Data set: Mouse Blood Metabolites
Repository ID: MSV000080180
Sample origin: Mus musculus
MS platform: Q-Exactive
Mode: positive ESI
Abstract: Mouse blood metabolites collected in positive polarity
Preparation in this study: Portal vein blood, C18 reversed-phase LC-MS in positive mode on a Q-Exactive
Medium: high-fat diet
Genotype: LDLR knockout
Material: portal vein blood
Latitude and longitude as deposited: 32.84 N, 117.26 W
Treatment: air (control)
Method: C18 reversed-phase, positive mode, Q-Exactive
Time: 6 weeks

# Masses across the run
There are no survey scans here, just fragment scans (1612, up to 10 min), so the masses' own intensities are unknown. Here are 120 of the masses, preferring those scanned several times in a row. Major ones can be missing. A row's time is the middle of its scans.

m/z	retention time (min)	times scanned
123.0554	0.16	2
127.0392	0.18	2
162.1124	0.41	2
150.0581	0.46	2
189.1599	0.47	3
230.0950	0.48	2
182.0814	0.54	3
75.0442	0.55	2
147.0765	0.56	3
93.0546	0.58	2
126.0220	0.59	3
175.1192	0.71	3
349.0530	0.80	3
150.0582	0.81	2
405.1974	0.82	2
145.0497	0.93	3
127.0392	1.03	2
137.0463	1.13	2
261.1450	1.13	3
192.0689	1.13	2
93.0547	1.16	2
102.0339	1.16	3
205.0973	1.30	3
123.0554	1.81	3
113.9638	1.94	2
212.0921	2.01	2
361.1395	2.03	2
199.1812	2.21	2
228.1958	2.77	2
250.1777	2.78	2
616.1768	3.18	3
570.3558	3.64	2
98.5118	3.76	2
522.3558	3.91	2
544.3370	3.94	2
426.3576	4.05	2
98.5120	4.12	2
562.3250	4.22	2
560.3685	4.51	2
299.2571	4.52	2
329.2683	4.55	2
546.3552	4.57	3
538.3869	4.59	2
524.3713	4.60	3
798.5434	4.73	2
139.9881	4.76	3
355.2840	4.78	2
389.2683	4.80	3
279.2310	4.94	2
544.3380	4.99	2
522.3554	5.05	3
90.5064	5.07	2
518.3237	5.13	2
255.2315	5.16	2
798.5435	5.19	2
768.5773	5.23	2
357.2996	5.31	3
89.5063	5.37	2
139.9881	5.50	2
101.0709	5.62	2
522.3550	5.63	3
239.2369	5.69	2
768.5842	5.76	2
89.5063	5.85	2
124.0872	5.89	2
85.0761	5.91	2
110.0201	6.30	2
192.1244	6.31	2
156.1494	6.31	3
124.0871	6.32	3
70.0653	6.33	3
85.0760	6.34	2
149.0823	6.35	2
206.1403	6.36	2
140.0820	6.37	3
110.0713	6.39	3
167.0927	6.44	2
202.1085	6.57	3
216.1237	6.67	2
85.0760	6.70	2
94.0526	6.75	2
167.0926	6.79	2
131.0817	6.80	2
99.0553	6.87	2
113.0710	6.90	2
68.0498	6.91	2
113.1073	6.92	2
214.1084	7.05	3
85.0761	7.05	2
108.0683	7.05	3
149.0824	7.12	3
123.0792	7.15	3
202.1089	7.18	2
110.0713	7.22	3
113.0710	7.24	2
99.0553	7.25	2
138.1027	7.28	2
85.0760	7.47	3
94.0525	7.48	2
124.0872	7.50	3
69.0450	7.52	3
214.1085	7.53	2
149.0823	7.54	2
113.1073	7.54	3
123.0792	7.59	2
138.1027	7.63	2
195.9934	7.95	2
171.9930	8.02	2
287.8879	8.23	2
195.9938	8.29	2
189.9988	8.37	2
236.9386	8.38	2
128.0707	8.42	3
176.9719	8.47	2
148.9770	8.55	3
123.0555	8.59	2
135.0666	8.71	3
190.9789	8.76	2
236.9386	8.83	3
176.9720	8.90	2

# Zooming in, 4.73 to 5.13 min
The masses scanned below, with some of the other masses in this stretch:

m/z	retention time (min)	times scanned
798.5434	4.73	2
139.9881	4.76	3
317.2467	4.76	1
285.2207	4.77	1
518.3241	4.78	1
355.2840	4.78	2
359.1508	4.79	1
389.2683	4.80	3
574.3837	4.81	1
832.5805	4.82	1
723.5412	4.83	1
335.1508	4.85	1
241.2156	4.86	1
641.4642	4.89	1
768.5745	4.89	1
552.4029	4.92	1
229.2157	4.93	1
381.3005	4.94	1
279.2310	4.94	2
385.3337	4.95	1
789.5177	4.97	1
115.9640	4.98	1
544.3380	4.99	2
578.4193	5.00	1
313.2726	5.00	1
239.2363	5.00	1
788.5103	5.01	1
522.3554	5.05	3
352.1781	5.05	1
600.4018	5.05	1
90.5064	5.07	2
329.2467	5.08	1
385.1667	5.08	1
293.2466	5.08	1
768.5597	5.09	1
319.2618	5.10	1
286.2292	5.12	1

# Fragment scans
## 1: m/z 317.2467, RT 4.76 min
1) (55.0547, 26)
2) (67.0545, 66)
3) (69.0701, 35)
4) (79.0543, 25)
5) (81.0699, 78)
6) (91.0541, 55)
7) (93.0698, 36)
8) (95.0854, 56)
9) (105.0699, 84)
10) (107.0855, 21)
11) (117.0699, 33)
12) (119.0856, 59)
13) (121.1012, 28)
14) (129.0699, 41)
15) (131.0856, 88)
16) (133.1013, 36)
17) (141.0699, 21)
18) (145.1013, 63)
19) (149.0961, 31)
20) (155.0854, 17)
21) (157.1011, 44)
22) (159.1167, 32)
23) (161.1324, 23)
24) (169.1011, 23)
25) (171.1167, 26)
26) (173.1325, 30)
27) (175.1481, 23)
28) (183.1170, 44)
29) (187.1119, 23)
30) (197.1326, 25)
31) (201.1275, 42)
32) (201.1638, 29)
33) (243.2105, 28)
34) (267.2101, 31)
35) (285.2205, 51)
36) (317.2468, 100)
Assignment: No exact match. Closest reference: FA 20:4;O ([M+H-H2O]+ 303.2319), shifted by +14.0157 (+CH2). Ion formula C21H33O2+. Reads as one more CH2 (methylated form or homolog). The scaffold is a hypothesis.
Fragment ions:
- 55.0547: C4H7+
- 67.0545: C5H7+
- 69.0701: C5H9+
- 79.0543: C6H7+
- 81.0699: C6H9+
- 91.0541: C7H7+
- 93.0698: C7H9+
- 95.0854: C7H11+
- 105.0699: C8H9+
- 107.0855: C8H11+
- 117.0699: C9H9+
- 119.0856: C9H11+
- 121.1012: C9H13+
- 129.0699: C10H9+
- 131.0856: C10H11+
- 133.1013: C10H13+
- 141.0699: C11H9+
- 145.1013: C11H13+
- 155.0854: C12H11+
- 157.1011: C12H13+
- 159.1167: C12H15+
- 161.1324: C12H17+
- 169.1011: C13H13+
- 171.1167: C13H15+
- 173.1325: C13H17+
- 175.1481: C13H19+
- 187.1119: C13H15O+
- 201.1275: C14H17O+
- 201.1638: C15H21+
- 243.2105: C18H27+ loss of C3H6O2
- 267.2101: C20H27+
- 285.2205: C20H29O+ loss of CH4O
- 317.2468: C21H33O2+ precursor

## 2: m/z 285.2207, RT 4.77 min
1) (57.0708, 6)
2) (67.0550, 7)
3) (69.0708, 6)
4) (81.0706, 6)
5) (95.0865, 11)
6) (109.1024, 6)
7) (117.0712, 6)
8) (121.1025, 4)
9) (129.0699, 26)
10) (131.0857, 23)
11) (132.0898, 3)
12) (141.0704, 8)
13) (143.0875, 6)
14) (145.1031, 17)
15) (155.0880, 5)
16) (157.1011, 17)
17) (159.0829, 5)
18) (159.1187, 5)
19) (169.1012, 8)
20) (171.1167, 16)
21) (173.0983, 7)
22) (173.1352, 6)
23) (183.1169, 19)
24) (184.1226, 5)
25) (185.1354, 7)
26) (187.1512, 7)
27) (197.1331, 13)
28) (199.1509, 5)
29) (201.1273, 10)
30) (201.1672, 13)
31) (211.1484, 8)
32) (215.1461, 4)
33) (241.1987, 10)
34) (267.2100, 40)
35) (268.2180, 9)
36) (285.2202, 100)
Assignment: A weak lead: FA 20:5, C20H30O2, [M+H-H2O]+. Estimated probability 0.61.
Fragment ions:
- 57.0708: C4H9+
- 67.0550: C5H7+
- 69.0708: C5H9+
- 81.0706: C6H9+
- 95.0865: C7H11+
- 129.0699: C10H9+
- 131.0857: C10H11+
- 141.0704: C11H9+
- 157.1011: C12H13+
- 169.1012: C13H13+
- 171.1167: C13H15+
- 183.1169: C14H15+
- 197.1331: C15H17+ loss of C5H12O
- 201.1273: C14H17O+ loss of C6H12
- 211.1484: C16H19+ loss of C4H10O
- 267.2100: C20H27+ loss of H2O
- 268.2180: C20H28+•
- 285.2202: C20H29O+ precursor

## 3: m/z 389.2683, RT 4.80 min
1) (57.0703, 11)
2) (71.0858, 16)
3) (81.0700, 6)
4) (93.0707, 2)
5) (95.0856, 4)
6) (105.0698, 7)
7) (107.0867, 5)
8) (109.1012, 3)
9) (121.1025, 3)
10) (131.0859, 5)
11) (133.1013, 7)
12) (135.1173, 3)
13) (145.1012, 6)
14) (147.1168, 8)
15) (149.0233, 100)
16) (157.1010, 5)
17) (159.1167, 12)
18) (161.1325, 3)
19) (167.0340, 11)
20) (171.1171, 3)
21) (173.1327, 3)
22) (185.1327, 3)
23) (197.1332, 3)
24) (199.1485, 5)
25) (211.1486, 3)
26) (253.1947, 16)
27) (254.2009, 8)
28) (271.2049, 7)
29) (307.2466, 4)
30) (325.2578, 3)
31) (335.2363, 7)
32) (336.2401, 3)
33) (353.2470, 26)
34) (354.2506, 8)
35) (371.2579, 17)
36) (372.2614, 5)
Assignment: Ion formula C24H37O4+; adduct and structure open. Estimated probability 1.00.
Fragment ions:
- 57.0703: C4H9+
- 71.0858: C5H11+
- 81.0700: C6H9+
- 105.0698: C8H9+
- 131.0859: C10H11+
- 133.1013: C10H13+
- 145.1012: C11H13+
- 147.1168: C11H15+
- 149.0233: C8H5O3+
- 157.1010: C12H13+
- 159.1167: C12H15+
- 167.0340: C8H7O4+
- 199.1485: C15H19+
- 253.1947: C19H25+
- 271.2049: C19H27O+
- 335.2363: C24H31O+ loss of 3 H2O
- 353.2470: C24H33O2+ loss of 2 H2O
- 371.2579: C24H35O3+ loss of H2O

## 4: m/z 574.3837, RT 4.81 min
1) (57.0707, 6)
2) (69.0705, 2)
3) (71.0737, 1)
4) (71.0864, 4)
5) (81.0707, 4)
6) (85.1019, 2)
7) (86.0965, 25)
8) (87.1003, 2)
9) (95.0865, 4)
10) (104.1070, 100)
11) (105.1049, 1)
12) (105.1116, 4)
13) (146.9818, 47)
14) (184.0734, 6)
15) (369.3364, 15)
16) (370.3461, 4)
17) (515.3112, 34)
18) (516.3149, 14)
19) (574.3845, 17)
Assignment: C28H58NNaO7P+; most likely C28H58NO7P as [M+Na]+. No structure assigned. Estimated probability 0.98.
Fragment ions:
- 57.0707: C4H9+
- 71.0864: C5H11+
- 86.0965: C5H12N+
- 95.0865: C7H11+
- 104.1070: C5H14NO+
- 146.9818: C2H5NaO4P+
- 369.3364: C23H45O3+
- 515.3112: C25H49NaO7P+ loss of C3H9N
- 574.3845: C28H58NNaO7P+ precursor

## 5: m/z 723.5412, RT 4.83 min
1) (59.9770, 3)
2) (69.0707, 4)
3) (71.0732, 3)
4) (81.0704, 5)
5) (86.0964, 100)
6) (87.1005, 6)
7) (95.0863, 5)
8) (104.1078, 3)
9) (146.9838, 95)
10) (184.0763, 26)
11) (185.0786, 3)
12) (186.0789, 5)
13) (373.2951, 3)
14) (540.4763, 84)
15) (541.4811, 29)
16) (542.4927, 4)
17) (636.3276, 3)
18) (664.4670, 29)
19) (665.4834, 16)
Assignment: C39H77N2NaO6P+; most likely C39H77N2O6P as [M+Na]+. No structure assigned. Estimated probability 0.97.
Fragment ions:
- 69.0707: C5H9+
- 81.0704: C6H9+
- 86.0964: C5H12N+
- 95.0863: C7H11+
- 146.9838: C4H4O4P+
- 184.0763: C12H10NO+
- 664.4670: C36H68NNaO6P+ loss of C3H9N

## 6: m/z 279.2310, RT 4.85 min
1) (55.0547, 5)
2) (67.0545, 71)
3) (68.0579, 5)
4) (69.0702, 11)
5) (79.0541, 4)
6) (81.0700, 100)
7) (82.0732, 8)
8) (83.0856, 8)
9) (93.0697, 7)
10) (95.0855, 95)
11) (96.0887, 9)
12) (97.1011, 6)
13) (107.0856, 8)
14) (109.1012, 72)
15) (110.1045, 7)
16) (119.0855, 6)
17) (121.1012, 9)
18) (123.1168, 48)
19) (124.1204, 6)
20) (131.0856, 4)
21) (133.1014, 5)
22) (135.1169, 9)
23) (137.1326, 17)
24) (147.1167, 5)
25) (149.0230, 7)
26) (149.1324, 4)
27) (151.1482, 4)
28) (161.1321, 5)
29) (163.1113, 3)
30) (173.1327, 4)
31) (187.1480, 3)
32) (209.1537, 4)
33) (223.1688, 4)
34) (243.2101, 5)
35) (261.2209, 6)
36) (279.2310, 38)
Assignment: Ion formula C18H31O2+; adduct and structure open. Estimated probability 1.00.
Fragment ions:
- 55.0547: C4H7+
- 67.0545: C5H7+
- 69.0702: C5H9+
- 79.0541: C6H7+
- 81.0700: C6H9+
- 83.0856: C6H11+
- 93.0697: C7H9+
- 95.0855: C7H11+
- 97.1011: C7H13+
- 107.0856: C8H11+
- 109.1012: C8H13+
- 119.0855: C9H11+
- 121.1012: C9H13+
- 123.1168: C9H15+
- 131.0856: C10H11+
- 133.1014: C10H13+
- 135.1169: C10H15+
- 137.1326: C10H17+
- 147.1167: C11H15+
- 149.1324: C11H17+
- 151.1482: C11H19+
- 161.1321: C12H17+
- 223.1688: C14H23O2+ loss of C4H8
- 243.2101: C18H27+ loss of 2 H2O
- 261.2209: C18H29O+ loss of H2O
- 279.2310: C18H31O2+ precursor

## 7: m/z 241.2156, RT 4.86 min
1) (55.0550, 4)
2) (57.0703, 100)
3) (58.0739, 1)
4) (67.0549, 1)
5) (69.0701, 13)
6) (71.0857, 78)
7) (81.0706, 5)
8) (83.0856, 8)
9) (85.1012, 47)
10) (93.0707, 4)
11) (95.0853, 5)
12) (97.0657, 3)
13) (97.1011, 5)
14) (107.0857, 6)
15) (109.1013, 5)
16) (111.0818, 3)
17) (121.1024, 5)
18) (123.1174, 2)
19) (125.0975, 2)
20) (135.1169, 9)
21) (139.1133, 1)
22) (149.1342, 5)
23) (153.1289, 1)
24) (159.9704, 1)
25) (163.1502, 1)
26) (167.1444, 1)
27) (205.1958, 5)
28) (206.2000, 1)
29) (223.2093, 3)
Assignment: Ion formula C15H29O2+; adduct and structure open. Estimated probability 1.00. Class: Fatty Acyls.
Fragment ions:
- 55.0550: C4H7+
- 57.0703: C4H9+
- 69.0701: C5H9+
- 71.0857: C5H11+
- 81.0706: C6H9+
- 83.0856: C6H11+
- 85.1012: C6H13+
- 95.0853: C7H11+
- 97.1011: C7H13+
- 107.0857: C8H11+
- 109.1013: C8H13+
- 205.1958: C15H25+ loss of 2 H2O

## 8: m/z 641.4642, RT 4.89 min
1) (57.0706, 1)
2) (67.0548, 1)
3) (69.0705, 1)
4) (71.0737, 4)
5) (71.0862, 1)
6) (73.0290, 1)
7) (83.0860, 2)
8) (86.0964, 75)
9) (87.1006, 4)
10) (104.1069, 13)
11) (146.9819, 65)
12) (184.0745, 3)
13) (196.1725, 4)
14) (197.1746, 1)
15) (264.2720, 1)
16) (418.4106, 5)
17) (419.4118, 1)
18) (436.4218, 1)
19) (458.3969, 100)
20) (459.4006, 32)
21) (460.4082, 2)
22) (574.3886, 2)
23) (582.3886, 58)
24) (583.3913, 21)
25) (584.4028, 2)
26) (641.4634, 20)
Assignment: C33H67N2NaO6P+; most likely C33H67N2O6P as [M+Na]+. No structure assigned. Estimated probability 0.94.
Fragment ions:
- 86.0964: C5H12N+
- 104.1069: C5H14NO+
- 146.9819: C2H5NaO4P+
- 582.3886: C30H58NNaO6P+ loss of C3H9N
- 641.4634: C33H67N2NaO6P+ precursor

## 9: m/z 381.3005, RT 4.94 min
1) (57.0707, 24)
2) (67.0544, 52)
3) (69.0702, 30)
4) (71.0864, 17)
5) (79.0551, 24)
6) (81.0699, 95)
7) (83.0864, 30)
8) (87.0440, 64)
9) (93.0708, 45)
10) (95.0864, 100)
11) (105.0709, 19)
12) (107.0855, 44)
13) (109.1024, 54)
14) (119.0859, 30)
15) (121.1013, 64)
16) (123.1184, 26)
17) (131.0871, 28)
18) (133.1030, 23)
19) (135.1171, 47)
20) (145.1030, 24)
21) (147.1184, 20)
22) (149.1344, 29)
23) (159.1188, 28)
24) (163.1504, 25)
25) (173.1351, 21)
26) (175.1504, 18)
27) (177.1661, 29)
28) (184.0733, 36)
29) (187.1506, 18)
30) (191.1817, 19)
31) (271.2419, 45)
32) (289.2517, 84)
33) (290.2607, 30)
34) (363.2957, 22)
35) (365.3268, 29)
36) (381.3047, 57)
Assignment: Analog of MG 18:3; mass difference +28.0313, +C2H4. Likely C23H40O4, observed as [M+H]+. Most simply C2H4 more (chain two carbons longer, or two methyls), position undetermined. Treat the relationship as a lead only.
Fragment ions:
- 57.0707: C4H9+
- 67.0544: C5H7+
- 69.0702: C5H9+
- 79.0551: C6H7+
- 81.0699: C6H9+
- 83.0864: C6H11+
- 93.0708: C7H9+
- 95.0864: C7H11+
- 105.0709: C8H9+
- 107.0855: C8H11+
- 119.0859: C9H11+
- 121.1013: C9H13+
- 135.1171: C10H15+
- 271.2419: C20H31+
- 289.2517: C20H33O+ loss of C3H8O3

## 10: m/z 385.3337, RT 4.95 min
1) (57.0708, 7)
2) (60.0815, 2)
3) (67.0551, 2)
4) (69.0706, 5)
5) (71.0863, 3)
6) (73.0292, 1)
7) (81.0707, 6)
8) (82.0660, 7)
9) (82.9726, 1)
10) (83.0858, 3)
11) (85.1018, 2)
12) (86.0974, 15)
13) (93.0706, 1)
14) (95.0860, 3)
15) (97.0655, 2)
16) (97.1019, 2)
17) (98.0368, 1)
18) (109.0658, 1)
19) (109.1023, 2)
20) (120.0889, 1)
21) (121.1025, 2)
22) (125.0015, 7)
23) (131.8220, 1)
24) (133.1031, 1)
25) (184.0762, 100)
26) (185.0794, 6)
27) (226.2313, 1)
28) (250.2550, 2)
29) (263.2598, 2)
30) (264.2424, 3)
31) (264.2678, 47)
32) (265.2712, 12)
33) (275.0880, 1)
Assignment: Small ions: 86.0974 C5H12N+, 82.0660 C5H8N+, 81.0707 C6H9+, 57.0708 C4H9+. Formula: undetermined. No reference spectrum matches.

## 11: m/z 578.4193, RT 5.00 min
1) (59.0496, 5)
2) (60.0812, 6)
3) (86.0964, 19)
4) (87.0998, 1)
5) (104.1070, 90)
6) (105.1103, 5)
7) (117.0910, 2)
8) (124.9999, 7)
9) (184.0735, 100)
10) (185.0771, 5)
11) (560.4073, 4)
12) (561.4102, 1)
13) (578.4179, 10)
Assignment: [M+H]+ of LPC 22:1, C30H60NO7P (rule-based lipid annotation).
Fragment ions:
- 59.0496: C3H7O+
- 60.0812: C3H10N+
- 86.0964: C5H12N+
- 104.1070: C5H14NO+
- 124.9999: C2H6O4P+
- 184.0735: C5H15NO4P+
- 578.4179: C30H61NO7P+ precursor

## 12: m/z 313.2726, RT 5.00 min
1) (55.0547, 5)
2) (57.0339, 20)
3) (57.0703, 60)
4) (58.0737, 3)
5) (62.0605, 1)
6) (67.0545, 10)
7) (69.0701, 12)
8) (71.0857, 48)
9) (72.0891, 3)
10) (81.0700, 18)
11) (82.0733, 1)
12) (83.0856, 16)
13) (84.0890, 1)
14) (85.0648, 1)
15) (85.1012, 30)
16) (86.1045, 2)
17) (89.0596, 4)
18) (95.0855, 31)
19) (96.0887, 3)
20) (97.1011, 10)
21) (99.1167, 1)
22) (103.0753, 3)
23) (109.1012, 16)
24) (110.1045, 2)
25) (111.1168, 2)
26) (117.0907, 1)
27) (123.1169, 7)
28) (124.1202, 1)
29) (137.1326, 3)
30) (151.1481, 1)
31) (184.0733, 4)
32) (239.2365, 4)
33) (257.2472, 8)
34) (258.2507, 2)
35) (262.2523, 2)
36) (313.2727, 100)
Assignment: Ion formula C19H37O3+; adduct and structure open. Estimated probability 1.00.
Fragment ions:
- 55.0547: C4H7+
- 57.0339: C3H5O+
- 57.0703: C4H9+
- 67.0545: C5H7+
- 69.0701: C5H9+
- 71.0857: C5H11+
- 81.0700: C6H9+
- 83.0856: C6H11+
- 85.1012: C6H13+
- 95.0855: C7H11+
- 97.1011: C7H13+
- 103.0753: C5H11O2+
- 109.1012: C8H13+
- 123.1169: C9H15+
- 137.1326: C10H17+
- 239.2365: C16H31O+ loss of C3H6O2
- 257.2472: C16H33O2+ loss of C3H4O
- 313.2727: C19H37O3+ precursor

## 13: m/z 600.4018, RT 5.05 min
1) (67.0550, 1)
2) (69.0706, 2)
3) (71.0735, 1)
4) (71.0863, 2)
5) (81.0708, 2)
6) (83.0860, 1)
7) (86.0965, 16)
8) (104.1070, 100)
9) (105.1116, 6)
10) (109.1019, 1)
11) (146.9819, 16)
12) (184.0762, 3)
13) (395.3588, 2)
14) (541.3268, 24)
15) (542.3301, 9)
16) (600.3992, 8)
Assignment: Elutes with scan 11, and the two masses fit one molecule, C30H60NO7P, as [M+H]+ there and [M+Na]+ here. [M+Na]+ of LPC 22:1, C30H60NO7P. Estimated probability 0.94.
Fragment ions:
- 86.0965: C5H12N+
- 104.1070: C5H14NO+
- 146.9819: C2H5NaO4P+
- 541.3268: C27H51NaO7P+ loss of C3H9N
- 600.3992: C30H60NNaO7P+ precursor

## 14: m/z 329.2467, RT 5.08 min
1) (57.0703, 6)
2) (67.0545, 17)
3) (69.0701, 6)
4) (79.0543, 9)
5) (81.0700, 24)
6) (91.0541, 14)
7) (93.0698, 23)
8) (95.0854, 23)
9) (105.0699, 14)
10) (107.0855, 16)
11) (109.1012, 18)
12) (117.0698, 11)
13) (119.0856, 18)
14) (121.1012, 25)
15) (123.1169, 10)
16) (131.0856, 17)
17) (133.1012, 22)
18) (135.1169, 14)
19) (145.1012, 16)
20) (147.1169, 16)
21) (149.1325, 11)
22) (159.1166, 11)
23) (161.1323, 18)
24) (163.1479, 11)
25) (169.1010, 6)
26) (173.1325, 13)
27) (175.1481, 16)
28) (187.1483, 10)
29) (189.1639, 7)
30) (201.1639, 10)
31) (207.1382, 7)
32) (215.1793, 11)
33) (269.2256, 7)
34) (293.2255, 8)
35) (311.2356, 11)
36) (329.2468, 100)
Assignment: Ion formula C22H33O2+; adduct and structure open. Estimated probability 1.00.
Fragment ions:
- 57.0703: C4H9+
- 67.0545: C5H7+
- 69.0701: C5H9+
- 79.0543: C6H7+
- 81.0700: C6H9+
- 91.0541: C7H7+
- 93.0698: C7H9+
- 95.0854: C7H11+
- 105.0699: C8H9+
- 107.0855: C8H11+
- 109.1012: C8H13+
- 117.0698: C9H9+
- 119.0856: C9H11+
- 121.1012: C9H13+
- 123.1169: C9H15+
- 131.0856: C10H11+
- 133.1012: C10H13+
- 135.1169: C10H15+
- 145.1012: C11H13+
- 147.1169: C11H15+
- 149.1325: C11H17+
- 159.1166: C12H15+
- 161.1323: C12H17+
- 163.1479: C12H19+
- 169.1010: C13H13+
- 173.1325: C13H17+
- 175.1481: C13H19+
- 187.1483: C14H19+
- 189.1639: C14H21+
- 201.1639: C15H21+
- 207.1382: C13H19O2+
- 215.1793: C16H23+
- 269.2256: C20H29+ loss of C2H4O2
- 293.2255: C22H29+ loss of 2 H2O
- 311.2356: C22H31O+ loss of H2O
- 329.2468: C22H33O2+ precursor

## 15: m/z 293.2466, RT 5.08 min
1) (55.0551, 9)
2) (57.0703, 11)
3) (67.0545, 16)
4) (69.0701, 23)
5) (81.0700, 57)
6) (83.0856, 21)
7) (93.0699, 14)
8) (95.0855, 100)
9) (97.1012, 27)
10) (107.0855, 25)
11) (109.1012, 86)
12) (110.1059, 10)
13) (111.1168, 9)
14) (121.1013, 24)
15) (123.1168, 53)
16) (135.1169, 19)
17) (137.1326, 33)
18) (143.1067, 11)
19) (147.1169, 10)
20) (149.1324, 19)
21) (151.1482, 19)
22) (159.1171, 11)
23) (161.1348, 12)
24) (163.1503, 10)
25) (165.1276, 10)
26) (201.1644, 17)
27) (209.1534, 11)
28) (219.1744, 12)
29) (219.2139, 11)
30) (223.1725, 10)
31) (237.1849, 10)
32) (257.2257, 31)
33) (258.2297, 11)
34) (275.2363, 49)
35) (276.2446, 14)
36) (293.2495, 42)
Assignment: Ion formula C19H33O2+; adduct and structure open. Estimated probability 0.99.
Fragment ions:
- 55.0551: C4H7+
- 57.0703: C4H9+
- 67.0545: C5H7+
- 69.0701: C5H9+
- 81.0700: C6H9+
- 83.0856: C6H11+
- 93.0699: C7H9+
- 95.0855: C7H11+
- 97.1012: C7H13+
- 107.0855: C8H11+
- 109.1012: C8H13+
- 111.1168: C8H15+
- 121.1013: C9H13+
- 123.1168: C9H15+
- 135.1169: C10H15+
- 137.1326: C10H17+
- 143.1067: C8H15O2+
- 147.1169: C11H15+
- 149.1324: C11H17+
- 151.1482: C11H19+
- 159.1171: C12H15+
- 165.1276: C11H17O+
- 209.1534: C13H21O2+ loss of C6H12
- 219.1744: C15H23O+ loss of C4H10O
- 237.1849: C15H25O2+ loss of C4H8
- 257.2257: C19H29+ loss of 2 H2O
- 275.2363: C19H31O+ loss of H2O
- 276.2446: C19H32O+•
- 293.2495: C19H33O2+ precursor
Chance of each structure for C19H32O2 [M+H]+:
- 0.06 CC1CCC2C3CCCC3(C)CCC2C1(C)CCC(=O)O
- 0.94 other

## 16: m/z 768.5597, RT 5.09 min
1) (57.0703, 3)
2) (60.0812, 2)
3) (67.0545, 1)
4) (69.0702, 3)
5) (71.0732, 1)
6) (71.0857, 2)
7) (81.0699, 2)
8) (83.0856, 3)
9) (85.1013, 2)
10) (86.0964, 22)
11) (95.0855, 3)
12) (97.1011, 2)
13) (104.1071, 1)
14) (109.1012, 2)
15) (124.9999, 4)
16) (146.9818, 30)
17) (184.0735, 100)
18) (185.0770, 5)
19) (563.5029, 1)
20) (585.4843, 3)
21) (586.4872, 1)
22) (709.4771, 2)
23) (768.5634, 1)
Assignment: Best ion formula, uncertain: C43H79NO8P+.
Fragment ions:
- 86.0964: C5H12N+
- 184.0735: C5H15NO4P+

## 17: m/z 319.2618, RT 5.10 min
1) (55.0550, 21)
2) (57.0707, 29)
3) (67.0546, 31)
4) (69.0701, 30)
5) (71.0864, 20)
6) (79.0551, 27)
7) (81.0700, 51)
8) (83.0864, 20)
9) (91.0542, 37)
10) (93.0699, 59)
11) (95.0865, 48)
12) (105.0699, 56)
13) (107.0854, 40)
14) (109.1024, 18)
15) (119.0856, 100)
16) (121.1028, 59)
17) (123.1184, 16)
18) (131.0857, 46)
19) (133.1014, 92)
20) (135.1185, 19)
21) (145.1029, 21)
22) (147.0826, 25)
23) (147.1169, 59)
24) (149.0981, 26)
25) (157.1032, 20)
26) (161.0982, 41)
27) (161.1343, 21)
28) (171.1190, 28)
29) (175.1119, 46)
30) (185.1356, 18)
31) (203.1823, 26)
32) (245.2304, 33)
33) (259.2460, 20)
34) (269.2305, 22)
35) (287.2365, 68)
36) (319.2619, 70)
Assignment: A weak lead: FA 20:4 methyl ester, C21H34O2, [M+H]+. Estimated probability 0.56.
Fragment ions:
- 55.0550: C4H7+
- 57.0707: C4H9+
- 67.0546: C5H7+
- 69.0701: C5H9+
- 71.0864: C5H11+
- 79.0551: C6H7+
- 81.0700: C6H9+
- 83.0864: C6H11+
- 91.0542: C7H7+
- 93.0699: C7H9+
- 95.0865: C7H11+
- 105.0699: C8H9+
- 107.0854: C8H11+
- 119.0856: C9H11+
- 131.0857: C10H11+
- 133.1014: C10H13+
- 147.1169: C11H15+
- 175.1119: C12H15O+
- 287.2365: C20H31O+ loss of CH4O
- 319.2619: C21H35O2+ precursor

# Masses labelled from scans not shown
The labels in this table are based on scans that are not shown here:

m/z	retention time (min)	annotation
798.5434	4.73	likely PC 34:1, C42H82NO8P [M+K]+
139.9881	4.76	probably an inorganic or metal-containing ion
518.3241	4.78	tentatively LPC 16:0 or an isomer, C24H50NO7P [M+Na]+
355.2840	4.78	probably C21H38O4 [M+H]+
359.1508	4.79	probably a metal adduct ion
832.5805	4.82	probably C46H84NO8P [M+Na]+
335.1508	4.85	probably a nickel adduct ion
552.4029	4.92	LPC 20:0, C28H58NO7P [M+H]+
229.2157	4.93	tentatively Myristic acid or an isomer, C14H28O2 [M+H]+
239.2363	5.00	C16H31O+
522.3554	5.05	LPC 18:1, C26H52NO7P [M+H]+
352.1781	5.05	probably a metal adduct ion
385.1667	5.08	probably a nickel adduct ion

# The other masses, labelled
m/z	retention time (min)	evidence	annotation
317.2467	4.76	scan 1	C21H33O2+
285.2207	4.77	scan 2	tentatively FA 20:5, C20H30O2 [M+H-H2O]+
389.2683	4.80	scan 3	C24H37O4+
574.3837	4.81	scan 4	probably C28H58NO7P [M+Na]+
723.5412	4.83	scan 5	probably C39H77N2O6P [M+Na]+
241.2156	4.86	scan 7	C15H29O2+
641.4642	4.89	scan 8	probably C33H67N2O6P [M+Na]+
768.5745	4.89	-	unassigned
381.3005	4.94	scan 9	probably C23H40O4 [M+H]+
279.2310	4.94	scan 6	C18H31O2+
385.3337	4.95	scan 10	unassigned
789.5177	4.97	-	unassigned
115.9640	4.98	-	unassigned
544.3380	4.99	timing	probably [M+Na]+ of the molecule that gives 522.3554 (LPC 18:1)
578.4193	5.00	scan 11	LPC 22:1, C30H60NO7P [M+H]+
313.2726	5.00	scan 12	C19H37O3+
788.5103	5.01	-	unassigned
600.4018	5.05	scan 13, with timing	probably [M+Na]+ of the molecule that gives 578.4193 (LPC 22:1)
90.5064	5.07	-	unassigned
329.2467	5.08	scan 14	C22H33O2+
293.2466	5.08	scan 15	C19H33O2+
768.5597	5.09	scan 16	tentatively C43H79NO8P+
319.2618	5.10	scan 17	tentatively FA 20:4 methyl ester, C21H34O2 [M+H]+
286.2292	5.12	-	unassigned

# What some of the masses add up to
- At 5.00 min, 2 masses probably come from one molecule, LPC 22:1 (C30H60NO7P): 578.4193 [M+H]+ and 600.4018 [M+Na]+.
- At 5.05 min, 2 masses probably come from one molecule, LPC 18:1 (C26H52NO7P): 522.3554 [M+H]+ and 544.3380 [M+Na]+.